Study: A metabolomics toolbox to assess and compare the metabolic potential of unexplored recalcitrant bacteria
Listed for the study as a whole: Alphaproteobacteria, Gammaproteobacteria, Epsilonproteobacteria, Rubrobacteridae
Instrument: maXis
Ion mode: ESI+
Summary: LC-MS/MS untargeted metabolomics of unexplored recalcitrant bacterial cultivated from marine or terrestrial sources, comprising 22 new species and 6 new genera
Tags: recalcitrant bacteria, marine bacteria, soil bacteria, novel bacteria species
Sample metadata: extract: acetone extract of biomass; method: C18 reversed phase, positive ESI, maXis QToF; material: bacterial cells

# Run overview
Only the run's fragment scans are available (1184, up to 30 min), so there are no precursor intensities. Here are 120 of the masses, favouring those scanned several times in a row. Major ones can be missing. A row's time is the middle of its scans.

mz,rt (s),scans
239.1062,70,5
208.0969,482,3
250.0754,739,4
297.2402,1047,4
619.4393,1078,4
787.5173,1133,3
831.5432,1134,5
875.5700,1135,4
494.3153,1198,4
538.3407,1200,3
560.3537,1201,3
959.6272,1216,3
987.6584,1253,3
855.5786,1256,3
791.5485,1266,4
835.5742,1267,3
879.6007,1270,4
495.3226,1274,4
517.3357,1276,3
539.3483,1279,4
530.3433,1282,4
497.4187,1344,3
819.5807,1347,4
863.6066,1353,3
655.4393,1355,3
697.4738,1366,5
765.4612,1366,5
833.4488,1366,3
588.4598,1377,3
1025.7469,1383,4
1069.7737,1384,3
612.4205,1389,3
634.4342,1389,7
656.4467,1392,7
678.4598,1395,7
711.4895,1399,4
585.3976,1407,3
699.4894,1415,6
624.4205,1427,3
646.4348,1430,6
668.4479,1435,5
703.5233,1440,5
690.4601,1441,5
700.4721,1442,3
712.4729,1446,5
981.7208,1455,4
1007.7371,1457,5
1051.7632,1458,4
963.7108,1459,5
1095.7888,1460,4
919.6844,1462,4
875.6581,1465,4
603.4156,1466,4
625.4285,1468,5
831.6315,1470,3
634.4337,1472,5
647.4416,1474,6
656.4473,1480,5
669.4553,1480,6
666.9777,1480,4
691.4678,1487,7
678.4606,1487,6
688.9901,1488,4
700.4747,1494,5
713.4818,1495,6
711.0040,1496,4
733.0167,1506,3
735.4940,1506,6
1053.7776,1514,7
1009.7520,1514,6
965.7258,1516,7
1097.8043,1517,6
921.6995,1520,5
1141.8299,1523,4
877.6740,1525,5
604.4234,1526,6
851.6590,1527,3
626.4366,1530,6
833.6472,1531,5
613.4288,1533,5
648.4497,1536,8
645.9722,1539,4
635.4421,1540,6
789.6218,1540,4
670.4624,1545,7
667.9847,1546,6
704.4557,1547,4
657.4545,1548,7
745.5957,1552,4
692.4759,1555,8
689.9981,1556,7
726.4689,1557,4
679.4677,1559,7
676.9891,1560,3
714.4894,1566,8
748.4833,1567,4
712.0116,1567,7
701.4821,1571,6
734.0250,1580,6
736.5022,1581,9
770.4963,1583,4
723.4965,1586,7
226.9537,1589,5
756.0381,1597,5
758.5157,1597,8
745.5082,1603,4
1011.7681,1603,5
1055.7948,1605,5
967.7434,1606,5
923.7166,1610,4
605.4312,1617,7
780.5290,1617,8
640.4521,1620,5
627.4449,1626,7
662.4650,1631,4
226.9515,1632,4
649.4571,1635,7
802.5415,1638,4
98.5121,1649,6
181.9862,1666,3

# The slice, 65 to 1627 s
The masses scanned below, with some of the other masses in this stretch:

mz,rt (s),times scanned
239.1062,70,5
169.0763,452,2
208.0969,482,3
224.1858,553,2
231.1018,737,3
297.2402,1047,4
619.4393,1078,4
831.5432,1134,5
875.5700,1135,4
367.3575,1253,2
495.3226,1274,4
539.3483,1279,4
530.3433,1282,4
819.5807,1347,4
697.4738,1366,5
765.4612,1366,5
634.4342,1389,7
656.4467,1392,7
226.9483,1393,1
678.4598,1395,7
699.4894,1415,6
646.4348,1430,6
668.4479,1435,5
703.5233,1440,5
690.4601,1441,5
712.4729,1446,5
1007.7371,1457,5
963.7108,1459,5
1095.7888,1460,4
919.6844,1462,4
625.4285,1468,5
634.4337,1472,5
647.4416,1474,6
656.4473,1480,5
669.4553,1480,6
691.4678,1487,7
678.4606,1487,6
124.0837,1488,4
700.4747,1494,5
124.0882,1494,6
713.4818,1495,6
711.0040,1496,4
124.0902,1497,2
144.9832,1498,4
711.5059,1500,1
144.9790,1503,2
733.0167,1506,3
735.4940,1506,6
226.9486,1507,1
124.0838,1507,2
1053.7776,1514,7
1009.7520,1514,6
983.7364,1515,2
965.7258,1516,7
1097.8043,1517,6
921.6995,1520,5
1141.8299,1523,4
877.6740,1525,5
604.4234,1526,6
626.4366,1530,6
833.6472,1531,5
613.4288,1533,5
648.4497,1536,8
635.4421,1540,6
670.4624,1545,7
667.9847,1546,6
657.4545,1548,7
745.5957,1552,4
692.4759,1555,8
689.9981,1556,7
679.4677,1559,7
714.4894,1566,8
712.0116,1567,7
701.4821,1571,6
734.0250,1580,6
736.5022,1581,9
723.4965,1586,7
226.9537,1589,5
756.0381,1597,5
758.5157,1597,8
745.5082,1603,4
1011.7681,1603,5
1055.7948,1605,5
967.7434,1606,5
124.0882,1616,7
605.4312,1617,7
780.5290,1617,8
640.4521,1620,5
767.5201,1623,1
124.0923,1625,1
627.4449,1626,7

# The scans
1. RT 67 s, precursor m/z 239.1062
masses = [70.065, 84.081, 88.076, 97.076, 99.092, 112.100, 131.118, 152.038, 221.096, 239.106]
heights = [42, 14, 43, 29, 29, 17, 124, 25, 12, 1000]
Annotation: [M+H]+, C8H18N2O4S, O=S(=O)([O-])CCN1CC[NH+](CCO)CC1, 4-(2-Hydroxyethyl)-1-piperazineethanesulfonic acid [level 2] Isomers are not excluded. Compound class: Organoheterocyclic compounds > Diazinanes.
Assigned peaks: 70.065 C4H8N+ | 84.081 C5H10N+ | 88.076 C4H10NO+ | 97.076 C5H9N2+ | 99.092 C5H11N2+ | 131.118 C6H15N2O+ | 152.038 C4H10NO3S+ | 221.096 C8H17N2O3S+ | 239.106 precursor

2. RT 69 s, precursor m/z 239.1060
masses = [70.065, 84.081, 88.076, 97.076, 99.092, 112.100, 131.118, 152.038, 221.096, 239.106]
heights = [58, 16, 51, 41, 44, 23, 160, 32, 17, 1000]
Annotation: [M+H]+, C8H18N2O4S, O=S(=O)([O-])CCN1CC[NH+](CCO)CC1, 4-(2-Hydroxyethyl)-1-piperazineethanesulfonic acid [level 2]. Compound class: Organoheterocyclic compounds > Diazinanes.
Assigned peaks: 70.065 C4H8N+ | 84.081 C5H10N+ | 88.076 C4H10NO+ | 97.076 C5H9N2+ | 99.092 C5H11N2+ | 131.118 C6H15N2O+ | 152.038 C4H10NO3S+ | 221.096 C8H17N2O3S+ | 239.106 precursor

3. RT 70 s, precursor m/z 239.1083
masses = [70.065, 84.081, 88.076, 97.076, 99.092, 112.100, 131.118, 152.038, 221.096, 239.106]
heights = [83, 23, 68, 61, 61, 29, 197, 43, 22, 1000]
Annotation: 4-(2-Hydroxyethyl)-1-piperazineethanesulfonic acid, O=S(=O)(O)CCN1CCN(CCO)CC1; C8H18N2O4S, [M+H]+. No standard was run. Estimated probability 0.97. Likely class: Diazinanes.
Assigned peaks: 70.065 C4H8N+ | 84.081 C5H10N+ | 88.076 C4H10NO+ | 97.076 C5H9N2+ | 99.092 C5H11N2+ | 131.118 C6H15N2O+ (*N1CCN(CCO)CC1) | 152.038 C4H10NO3S+ | 221.096 C8H17N2O3S+ | 239.106 precursor
Possible structures for C8H18N2O4S [M+H]+ (probability): 4-(2-Hydroxyethyl)-1-piperazineethanesulfonic acid, O=S(=O)(O)CCN1CCN(CCO)CC1: 97% | not listed: 3%

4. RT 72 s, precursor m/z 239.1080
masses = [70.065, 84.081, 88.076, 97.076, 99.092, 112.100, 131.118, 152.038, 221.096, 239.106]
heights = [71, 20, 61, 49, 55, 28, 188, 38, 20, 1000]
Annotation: Neutral formula C8H18N2O4S ([M+H]+); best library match 4-(2-Hydroxyethyl)-1-piperazineethanesulfonic acid, SMILES O=S(=O)([O-])CCN1CC[NH+](CCO)CC1. (Organoheterocyclic compounds > Diazinanes).
Assigned peaks: 70.065 C4H8N+ | 84.081 C5H10N+ | 88.076 C4H10NO+ | 97.076 C5H9N2+ | 99.092 C5H11N2+ | 131.118 C6H15N2O+ | 152.038 C4H10NO3S+ | 221.096 C8H17N2O3S+ | 239.106 precursor

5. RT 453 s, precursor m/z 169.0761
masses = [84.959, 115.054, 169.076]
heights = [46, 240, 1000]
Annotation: Ion C11H9N2+, likely [M+H]+ of C11H8N2; structure open. Estimated probability 0.98.
Assigned peaks: 115.054 C9H7+ | 169.076 precursor
Possible structures for C11H8N2 [M+H]+ (probability): Norharman, c1ccc2c(c1)[nH]c1cnccc12: 11% | not listed: 89%

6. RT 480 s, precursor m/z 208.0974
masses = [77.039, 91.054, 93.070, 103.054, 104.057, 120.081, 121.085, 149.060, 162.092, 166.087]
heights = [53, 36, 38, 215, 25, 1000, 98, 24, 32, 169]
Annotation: [M+H]+ of N-acetylphenylalanine (C11H13NO3); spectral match. CC(=O)NC(Cc1ccccc1)C(=O)O. (Organic acids and derivatives / Carboxylic acids and derivatives).
Assigned peaks: 77.039 C6H5+ phenyl | 91.054 C7H7+ benzyl/tropylium | 93.070 C7H9+ (*Cc1ccccc1) | 103.054 C8H7+ | 120.081 C8H10N+ phenylalanine immonium | 149.060 C9H9O2+ (*C(Cc1ccccc1)C(=O)O) | 162.092 C10H12NO+ | 166.087 C9H12NO2+

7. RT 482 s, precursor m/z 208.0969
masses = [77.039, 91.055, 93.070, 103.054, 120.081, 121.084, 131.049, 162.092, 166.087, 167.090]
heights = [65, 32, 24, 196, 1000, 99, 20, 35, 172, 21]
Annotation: Neutral formula C11H13NO3 ([M+H]+); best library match N-acetylphenylalanine, SMILES CC(=O)NC(Cc1ccccc1)C(=O)O. Regioisomers cannot be ruled out by MS2. Class: Organic acids and derivatives > Carboxylic acids and derivatives.
Assigned peaks: 91.055 C7H7+ benzyl/tropylium | 93.070 C7H9+ (*Cc1ccccc1) | 103.054 C8H7+ | 120.081 C8H10N+ phenylalanine immonium | 131.049 C9H7O+ | 162.092 C10H12NO+ | 166.087 C9H12NO2+

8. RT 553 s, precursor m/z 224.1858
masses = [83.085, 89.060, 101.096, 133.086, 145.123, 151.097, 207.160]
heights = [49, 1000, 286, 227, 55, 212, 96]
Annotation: Triethylene glycol monobutyl ether, CCCCOCCOCCOCCO; C10H22O4, [M+NH4]+. No standard was run. Estimated probability 0.96. Likely class: Organooxygen compounds.
Assigned peaks: 83.085 C6H11+ | 89.060 C4H9O2+ (*CCOCCO) | 101.096 C6H13O+ (*CCOCCCC) | 145.123 C8H17O2+ (*CCOCCOCCCC) | 151.097 C6H15O4+ (*OCCOCCOCCO) | 207.160 C10H23O4+
Possible structures for C10H22O4 [M+NH4]+ (probability): Triethylene glycol monobutyl ether, CCCCOCCOCCOCCO: 96% | not listed: 4%

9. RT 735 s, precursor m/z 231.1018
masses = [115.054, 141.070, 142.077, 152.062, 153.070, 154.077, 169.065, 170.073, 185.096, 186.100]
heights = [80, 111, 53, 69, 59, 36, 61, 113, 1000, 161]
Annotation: The ion is C14H15O3+. Estimated probability 1.00. Likely class: Naphthalenes.
Assigned peaks: 115.054 C9H7+ | 141.070 C11H9+ | 153.070 C12H9+ | 169.065 C12H9O+ | 170.073 C12H10O+• | 185.096 C13H13O+

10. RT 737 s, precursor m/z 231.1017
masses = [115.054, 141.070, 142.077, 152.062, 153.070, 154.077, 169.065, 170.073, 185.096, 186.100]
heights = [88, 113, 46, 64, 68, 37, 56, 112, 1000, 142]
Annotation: The ion is C14H15O3+. Estimated probability 1.00. Likely class: Naphthalenes.
Assigned peaks: 115.054 C9H7+ | 141.070 C11H9+ | 153.070 C12H9+ | 169.065 C12H9O+ | 170.073 C12H10O+• | 185.096 C13H13O+

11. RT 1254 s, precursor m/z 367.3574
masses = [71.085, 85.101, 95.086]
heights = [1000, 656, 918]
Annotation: The ion is C24H47O2+. Estimated probability 0.99.
Assigned peaks: 71.085 C5H11+ | 85.101 C6H13+ | 95.086 C7H11+
Possible structures (probability): icosyl 2-methylprop-2-enoate, C=C(C)C(=O)OCCCCCCCCCCCCCCCCCCCC as [M+H]+: 23% | 5-icosyloxolan-2-one, CCCCCCCCCCCCCCCCCCCCC1CCC(=O)O1 as [M+H]+: 3% | 2-butoxyethyl octadecanoate, CCCCCCCCCCCCCCCCCC(=O)OCCOCCCC as [M+H-H2O]+: 3% | not listed: 71%

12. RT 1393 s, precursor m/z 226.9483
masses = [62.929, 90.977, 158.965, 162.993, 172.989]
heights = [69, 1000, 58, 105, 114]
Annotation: Likely inorganic or metal-containing ion. Estimated probability 0.80.

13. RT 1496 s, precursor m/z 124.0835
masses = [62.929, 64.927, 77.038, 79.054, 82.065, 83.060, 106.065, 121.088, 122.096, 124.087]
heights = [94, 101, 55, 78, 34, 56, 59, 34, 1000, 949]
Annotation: Not annotated.

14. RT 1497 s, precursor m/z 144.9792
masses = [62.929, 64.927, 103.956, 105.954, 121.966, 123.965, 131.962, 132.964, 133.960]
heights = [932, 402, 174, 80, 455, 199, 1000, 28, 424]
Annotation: Likely inorganic or metal-containing ion. Estimated probability 0.80.

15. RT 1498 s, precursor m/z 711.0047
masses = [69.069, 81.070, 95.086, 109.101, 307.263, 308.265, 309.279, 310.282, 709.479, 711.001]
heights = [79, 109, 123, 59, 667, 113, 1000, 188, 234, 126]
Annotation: Fragments with one fitting formula: 109.101 C8H13+, 95.086 C7H11+, 81.070 C6H9+, 69.069 C5H9+.

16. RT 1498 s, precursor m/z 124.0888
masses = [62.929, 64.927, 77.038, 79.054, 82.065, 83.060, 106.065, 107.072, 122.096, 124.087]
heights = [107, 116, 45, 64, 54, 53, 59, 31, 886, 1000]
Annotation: Fragments with one fitting formula: 79.054 C6H7+.

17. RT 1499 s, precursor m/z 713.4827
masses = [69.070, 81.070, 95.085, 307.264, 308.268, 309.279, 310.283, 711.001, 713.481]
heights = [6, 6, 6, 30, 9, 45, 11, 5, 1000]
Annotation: Fragments with one fitting formula: 95.085 C7H11+, 81.070 C6H9+, 69.070 C5H9+.

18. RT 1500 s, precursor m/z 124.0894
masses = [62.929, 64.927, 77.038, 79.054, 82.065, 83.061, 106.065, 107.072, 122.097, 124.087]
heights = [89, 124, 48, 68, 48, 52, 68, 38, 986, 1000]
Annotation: Fragments with one fitting formula: 79.054 C6H7+.

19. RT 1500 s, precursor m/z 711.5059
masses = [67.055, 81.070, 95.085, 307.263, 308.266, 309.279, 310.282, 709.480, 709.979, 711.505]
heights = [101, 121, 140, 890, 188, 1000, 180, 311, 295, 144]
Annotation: Fragments with one fitting formula: 95.085 C7H11+, 81.070 C6H9+, 67.055 C5H7+.

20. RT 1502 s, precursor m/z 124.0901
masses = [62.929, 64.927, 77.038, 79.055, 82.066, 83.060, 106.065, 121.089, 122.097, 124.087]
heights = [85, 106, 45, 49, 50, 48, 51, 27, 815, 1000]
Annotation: Fragments with one fitting formula: 79.055 C6H7+.

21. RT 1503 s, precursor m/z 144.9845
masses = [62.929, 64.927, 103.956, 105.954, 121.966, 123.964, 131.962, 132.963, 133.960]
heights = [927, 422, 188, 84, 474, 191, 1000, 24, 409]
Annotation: Likely inorganic or metal-containing ion. Estimated probability 0.80.

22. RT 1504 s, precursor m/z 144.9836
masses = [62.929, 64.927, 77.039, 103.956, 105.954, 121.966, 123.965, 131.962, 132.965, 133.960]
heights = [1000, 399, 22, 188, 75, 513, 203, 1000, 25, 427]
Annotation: Likely inorganic or metal-containing ion. Estimated probability 0.80.

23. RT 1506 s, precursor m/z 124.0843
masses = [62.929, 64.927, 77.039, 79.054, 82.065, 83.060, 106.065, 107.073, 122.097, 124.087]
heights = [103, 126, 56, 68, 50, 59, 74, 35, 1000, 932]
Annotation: Unknown.

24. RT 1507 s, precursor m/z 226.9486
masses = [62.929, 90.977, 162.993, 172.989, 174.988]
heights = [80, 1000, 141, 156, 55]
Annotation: Likely salt cluster ion. Estimated probability 0.80.

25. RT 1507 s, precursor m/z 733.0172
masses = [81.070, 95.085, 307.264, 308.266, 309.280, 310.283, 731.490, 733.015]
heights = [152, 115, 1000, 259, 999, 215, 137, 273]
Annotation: Fragments with one fitting formula: 95.085 C7H11+, 81.070 C6H9+.

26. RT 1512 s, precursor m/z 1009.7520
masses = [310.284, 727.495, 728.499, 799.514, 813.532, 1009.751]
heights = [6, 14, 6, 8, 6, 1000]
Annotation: Ion C56H106NaO13+, likely [M+Na]+ of C56H106O13; structure open. This scan alone may not settle the call. Estimated probability 0.70.
Assigned peaks: 799.514 C41H76NaO13+ | 813.532 C42H78NaO13+ | 1009.751 precursor
Possible structures for C56H106O13 [M+Na]+ (probability): CCCCCCCCC=CCCCCCCCC(=O)OCCOCCOCCOCCOCCOCCOCCOCCOCCOCCOC(=O)CCCCCCCC=CCCCCCCCC (in silico): 13% | not listed: 87%

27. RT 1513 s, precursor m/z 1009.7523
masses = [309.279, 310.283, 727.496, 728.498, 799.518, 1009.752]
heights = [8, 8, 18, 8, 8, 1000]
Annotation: Ion C56H106NaO13+, likely [M+Na]+ of C56H106O13; structure open. Estimated probability 0.75.
Assigned peaks: 309.279 C20H37O2+ | 799.518 C41H76NaO13+ | 1009.752 precursor
Possible structures for C56H106O13 [M+Na]+ (probability): CCCCCCCCC=CCCCCCCCC(=O)OCCOCCOCCOCCOCCOCCOCCOCCOCCOCCOC(=O)CCCCCCCC=CCCCCCCCC (in silico): 20% | not listed: 80%

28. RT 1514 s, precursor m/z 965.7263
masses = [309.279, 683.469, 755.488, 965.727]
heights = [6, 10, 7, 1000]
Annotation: Likely CCCCCCCCC=CCCCCCCCC(=O)OCCOCCOCCOCCOCCOCCOCCOCCOCCOC(=O)CCCCCCCC=CCCCCCCCC or a close isomer (C54H102O12, [M+Na]+). Estimated probability 0.72.
Assigned peaks: 309.279 C20H37O2+ | 683.469 C36H68NaO10+ | 755.488 C39H72NaO12+ | 965.727 precursor

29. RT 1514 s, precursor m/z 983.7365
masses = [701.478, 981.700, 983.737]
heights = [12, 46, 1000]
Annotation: Tentative composition C54H104NaO13+. Another ion of the same compound would help confirm this.

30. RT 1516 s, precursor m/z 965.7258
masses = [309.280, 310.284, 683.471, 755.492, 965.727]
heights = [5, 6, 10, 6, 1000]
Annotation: Likely CCCCCCCCC=CCCCCCCCC(=O)OCCOCCOCCOCCOCCOCCOCCOCCOCCOC(=O)CCCCCCCC=CCCCCCCCC or a close isomer (C54H102O12, [M+Na]+). Estimated probability 0.72.
Assigned peaks: 309.280 C20H37O2+ | 755.492 C39H72NaO12+ | 965.727 precursor

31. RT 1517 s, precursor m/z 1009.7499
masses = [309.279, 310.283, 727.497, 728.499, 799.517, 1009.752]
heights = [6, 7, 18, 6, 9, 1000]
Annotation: Ion C56H106NaO13+, likely [M+Na]+ of C56H106O13; structure open. Estimated probability 0.75.
Assigned peaks: 309.279 C20H37O2+ | 799.517 C41H76NaO13+ | 1009.752 precursor
Possible structures for C56H106O13 [M+Na]+ (probability): CCCCCCCCC=CCCCCCCCC(=O)OCCOCCOCCOCCOCCOCCOCCOCCOCCOCCOC(=O)CCCCCCCC=CCCCCCCCC (in silico): 20% | not listed: 80%

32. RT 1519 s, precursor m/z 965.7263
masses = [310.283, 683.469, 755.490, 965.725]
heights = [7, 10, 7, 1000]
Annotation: Tentatively CCCCCCCCC=CCCCCCCCC(=O)OCCOCCOCCOCCOCCOCCOCCOCCOCCOC(=O)CCCCCCCC=CCCCCCCCC or a related isomer (C54H102O12, [M+Na]+). This scan alone may not settle the call. Estimated probability 0.67.
Assigned peaks: 755.490 C39H72NaO12+ | 965.725 precursor

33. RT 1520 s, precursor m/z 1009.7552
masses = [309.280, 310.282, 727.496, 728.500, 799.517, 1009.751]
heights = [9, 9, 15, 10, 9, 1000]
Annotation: Ion C56H106NaO13+, likely [M+Na]+ of C56H106O13; structure open. Estimated probability 0.75.
Assigned peaks: 309.280 C20H37O2+ | 799.517 C41H76NaO13+ | 1009.751 precursor
Possible structures for C56H106O13 [M+Na]+ (probability): CCCCCCCCC=CCCCCCCCC(=O)OCCOCCOCCOCCOCCOCCOCCOCCOCCOCCOC(=O)CCCCCCCC=CCCCCCCCC (in silico): 20% | not listed: 80%

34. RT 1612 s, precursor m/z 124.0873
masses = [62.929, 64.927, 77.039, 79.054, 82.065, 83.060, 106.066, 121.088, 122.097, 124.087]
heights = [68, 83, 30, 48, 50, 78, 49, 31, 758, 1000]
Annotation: Tentative composition C6H10N3+.

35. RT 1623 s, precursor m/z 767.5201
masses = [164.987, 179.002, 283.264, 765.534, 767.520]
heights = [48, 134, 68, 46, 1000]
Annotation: Tentatively CCCCCCCCC=CCCCCCCCC(=O)OCC(COP(=O)(O)OCCO)OC(=O)CCCCCCCC=CCCCCCCCC or a related isomer (C41H77O9P, [M+Na]+). Estimated probability 0.69. Likely class: Glycerophospholipids.
Assigned peaks: 283.264 C18H35O2+ | 767.520 precursor

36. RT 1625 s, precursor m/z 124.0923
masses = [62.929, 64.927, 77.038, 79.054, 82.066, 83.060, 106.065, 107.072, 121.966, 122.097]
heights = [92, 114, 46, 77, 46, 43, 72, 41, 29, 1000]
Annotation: Not annotated.

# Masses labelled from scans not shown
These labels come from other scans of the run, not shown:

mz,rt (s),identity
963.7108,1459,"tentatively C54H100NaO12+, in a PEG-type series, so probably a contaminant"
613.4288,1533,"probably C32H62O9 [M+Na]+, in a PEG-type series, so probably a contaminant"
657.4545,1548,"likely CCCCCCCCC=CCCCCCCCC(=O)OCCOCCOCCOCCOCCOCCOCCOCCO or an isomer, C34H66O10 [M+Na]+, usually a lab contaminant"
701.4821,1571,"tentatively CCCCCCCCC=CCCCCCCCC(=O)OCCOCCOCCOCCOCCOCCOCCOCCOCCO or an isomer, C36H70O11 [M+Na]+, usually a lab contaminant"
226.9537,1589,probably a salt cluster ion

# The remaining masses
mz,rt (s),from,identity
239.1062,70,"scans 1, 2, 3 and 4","putatively 4-(2-Hydroxyethyl)-1-piperazineethanesulfonic acid, C8H18N2O4S [M+H]+, usually a lab contaminant"
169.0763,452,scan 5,probably C11H8N2 [M+H]+
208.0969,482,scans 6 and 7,"putatively N-acetylphenylalanine, C11H13NO3 [M+H]+"
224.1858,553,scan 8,"Triethylene glycol monobutyl ether, C10H22O4 [M+NH4]+, usually a lab contaminant"
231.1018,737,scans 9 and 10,C14H15O3+
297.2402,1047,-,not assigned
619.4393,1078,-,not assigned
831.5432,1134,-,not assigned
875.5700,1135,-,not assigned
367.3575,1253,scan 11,C24H47O2+
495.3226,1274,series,"probably a PEG-type polymer or detergent, one of a series with steps of C2H4O"
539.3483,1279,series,"probably a PEG-type polymer or detergent, one of a series with steps of C2H4O"
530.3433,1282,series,"probably a PEG-type polymer or detergent, one of a series with steps of C2H4O"
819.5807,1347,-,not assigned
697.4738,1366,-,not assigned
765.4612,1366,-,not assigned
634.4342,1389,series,"probably a PEG-type polymer or detergent, one of a series with steps of C2H4O"
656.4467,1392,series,"probably a PEG-type polymer or detergent, one of a series with steps of C2H4O"
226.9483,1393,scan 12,probably an inorganic or metal-containing ion
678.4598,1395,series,"probably a PEG-type polymer or detergent, one of a series with steps of C2H4O"
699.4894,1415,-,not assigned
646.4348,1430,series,"probably a PEG-type polymer or detergent, one of a series with steps of C2H4O"
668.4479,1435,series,"probably a PEG-type polymer or detergent, one of a series with steps of C2H4O"
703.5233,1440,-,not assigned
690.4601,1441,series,"probably a PEG-type polymer or detergent, one of a series with steps of C2H4O"
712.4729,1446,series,"probably a PEG-type polymer or detergent, one of a series with steps of C2H4O"
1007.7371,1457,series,"probably a PEG-type polymer or detergent, one of a series with steps of C2H4O"
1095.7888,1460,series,"probably a PEG-type polymer or detergent, one of a series with steps of C2H4O"
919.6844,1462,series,"probably a PEG-type polymer or detergent, one of a series with steps of C2H4O"
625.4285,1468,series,"probably a PEG-type polymer or detergent, one of a series with steps of C2H4O"
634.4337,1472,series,"probably a PEG-type polymer or detergent, one of a series with steps of C2H4O"
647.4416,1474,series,"probably a PEG-type polymer or detergent, one of a series with steps of C2H4O"
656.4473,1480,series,"probably a PEG-type polymer or detergent, one of a series with steps of C2H4O"
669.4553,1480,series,"probably a PEG-type polymer or detergent, one of a series with steps of C2H4O"
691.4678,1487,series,"probably a PEG-type polymer or detergent, one of a series with steps of C2H4O"
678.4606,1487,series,"probably a PEG-type polymer or detergent, one of a series with steps of C2H4O"
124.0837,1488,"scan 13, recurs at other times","not assigned (perhaps background, or a peak's tail)"
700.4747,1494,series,"probably a PEG-type polymer or detergent, one of a series with steps of C2H4O"
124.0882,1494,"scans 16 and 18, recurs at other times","not assigned (perhaps background, or a peak's tail)"
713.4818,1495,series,"probably a PEG-type polymer or detergent, one of a series with steps of C2H4O"
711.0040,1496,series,"probably a PEG-type polymer or detergent, one of a series with steps of C2H4O"
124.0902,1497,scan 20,not assigned
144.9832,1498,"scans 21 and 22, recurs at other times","probably an inorganic or metal-containing ion (perhaps background, or a peak's tail)"
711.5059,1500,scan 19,not assigned
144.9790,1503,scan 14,probably an inorganic or metal-containing ion
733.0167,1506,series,"probably a PEG-type polymer or detergent, one of a series with steps of C2H4O"
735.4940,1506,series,"probably a PEG-type polymer or detergent, one of a series with steps of C2H4O"
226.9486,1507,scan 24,probably a salt cluster ion
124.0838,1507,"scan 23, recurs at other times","not assigned (perhaps background, or a peak's tail)"
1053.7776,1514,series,"probably a PEG-type polymer or detergent, one of a series with steps of C2H4O"
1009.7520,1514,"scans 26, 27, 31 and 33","probably C56H106O13 [M+Na]+, in a PEG-type series, so probably a contaminant"
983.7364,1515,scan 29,tentatively C54H104NaO13+
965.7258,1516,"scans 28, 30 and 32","likely CCCCCCCCC=CCCCCCCCC(=O)OCCOCCOCCOCCOCCOCCOCCOCCOCCOC(=O)CCCCCCCC=CCCCCCCCC or an isomer, C54H102O12 [M+Na]+, usually a lab contaminant"
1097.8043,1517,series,"probably a PEG-type polymer or detergent, one of a series with steps of C2H4O"
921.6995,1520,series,"probably a PEG-type polymer or detergent, one of a series with steps of C2H4O"
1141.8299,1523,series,"probably a PEG-type polymer or detergent, one of a series with steps of C2H4O"
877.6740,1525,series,"probably a PEG-type polymer or detergent, one of a series with steps of C2H4O"
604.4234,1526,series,"probably a PEG-type polymer or detergent, one of a series with steps of C2H4O"
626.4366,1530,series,"probably a PEG-type polymer or detergent, one of a series with steps of C2H4O"
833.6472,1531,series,"probably a PEG-type polymer or detergent, one of a series with steps of C2H4O"
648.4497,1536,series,"probably a PEG-type polymer or detergent, one of a series with steps of C2H4O"
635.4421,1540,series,"probably a PEG-type polymer or detergent, one of a series with steps of C2H4O"
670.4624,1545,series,"probably a PEG-type polymer or detergent, one of a series with steps of C2H4O"
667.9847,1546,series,"probably a PEG-type polymer or detergent, one of a series with steps of C2H4O"
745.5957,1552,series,"probably a PEG-type polymer or detergent, one of a series with steps of C2H4O"
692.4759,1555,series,"probably a PEG-type polymer or detergent, one of a series with steps of C2H4O"
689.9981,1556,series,"probably a PEG-type polymer or detergent, one of a series with steps of C2H4O"
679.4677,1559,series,"probably a PEG-type polymer or detergent, one of a series with steps of C2H4O"
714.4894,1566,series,"probably a PEG-type polymer or detergent, one of a series with steps of C2H4O"
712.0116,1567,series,"probably a PEG-type polymer or detergent, one of a series with steps of C2H4O"
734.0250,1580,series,"probably a PEG-type polymer or detergent, one of a series with steps of C2H4O"
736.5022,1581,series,"probably a PEG-type polymer or detergent, one of a series with steps of C2H4O"
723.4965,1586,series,"probably a PEG-type polymer or detergent, one of a series with steps of C2H4O"
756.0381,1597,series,"probably a PEG-type polymer or detergent, one of a series with steps of C2H4O"
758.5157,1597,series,"probably a PEG-type polymer or detergent, one of a series with steps of C2H4O"
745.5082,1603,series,"probably a PEG-type polymer or detergent, one of a series with steps of C2H4O"
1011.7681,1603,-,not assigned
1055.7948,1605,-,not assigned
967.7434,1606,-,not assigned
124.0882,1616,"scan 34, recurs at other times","tentatively C6H10N3+ (perhaps background, or a peak's tail)"
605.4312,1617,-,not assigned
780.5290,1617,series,"probably a PEG-type polymer or detergent, one of a series with steps of C2H4O"
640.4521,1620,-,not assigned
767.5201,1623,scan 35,"tentatively CCCCCCCCC=CCCCCCCCC(=O)OCC(COP(=O)(O)OCCO)OC(=O)CCCCCCCC=CCCCCCCCC or an isomer, C41H77O9P [M+Na]+, though it lies in a PEG-type series"
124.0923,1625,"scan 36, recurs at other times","not assigned (perhaps background, or a peak's tail)"
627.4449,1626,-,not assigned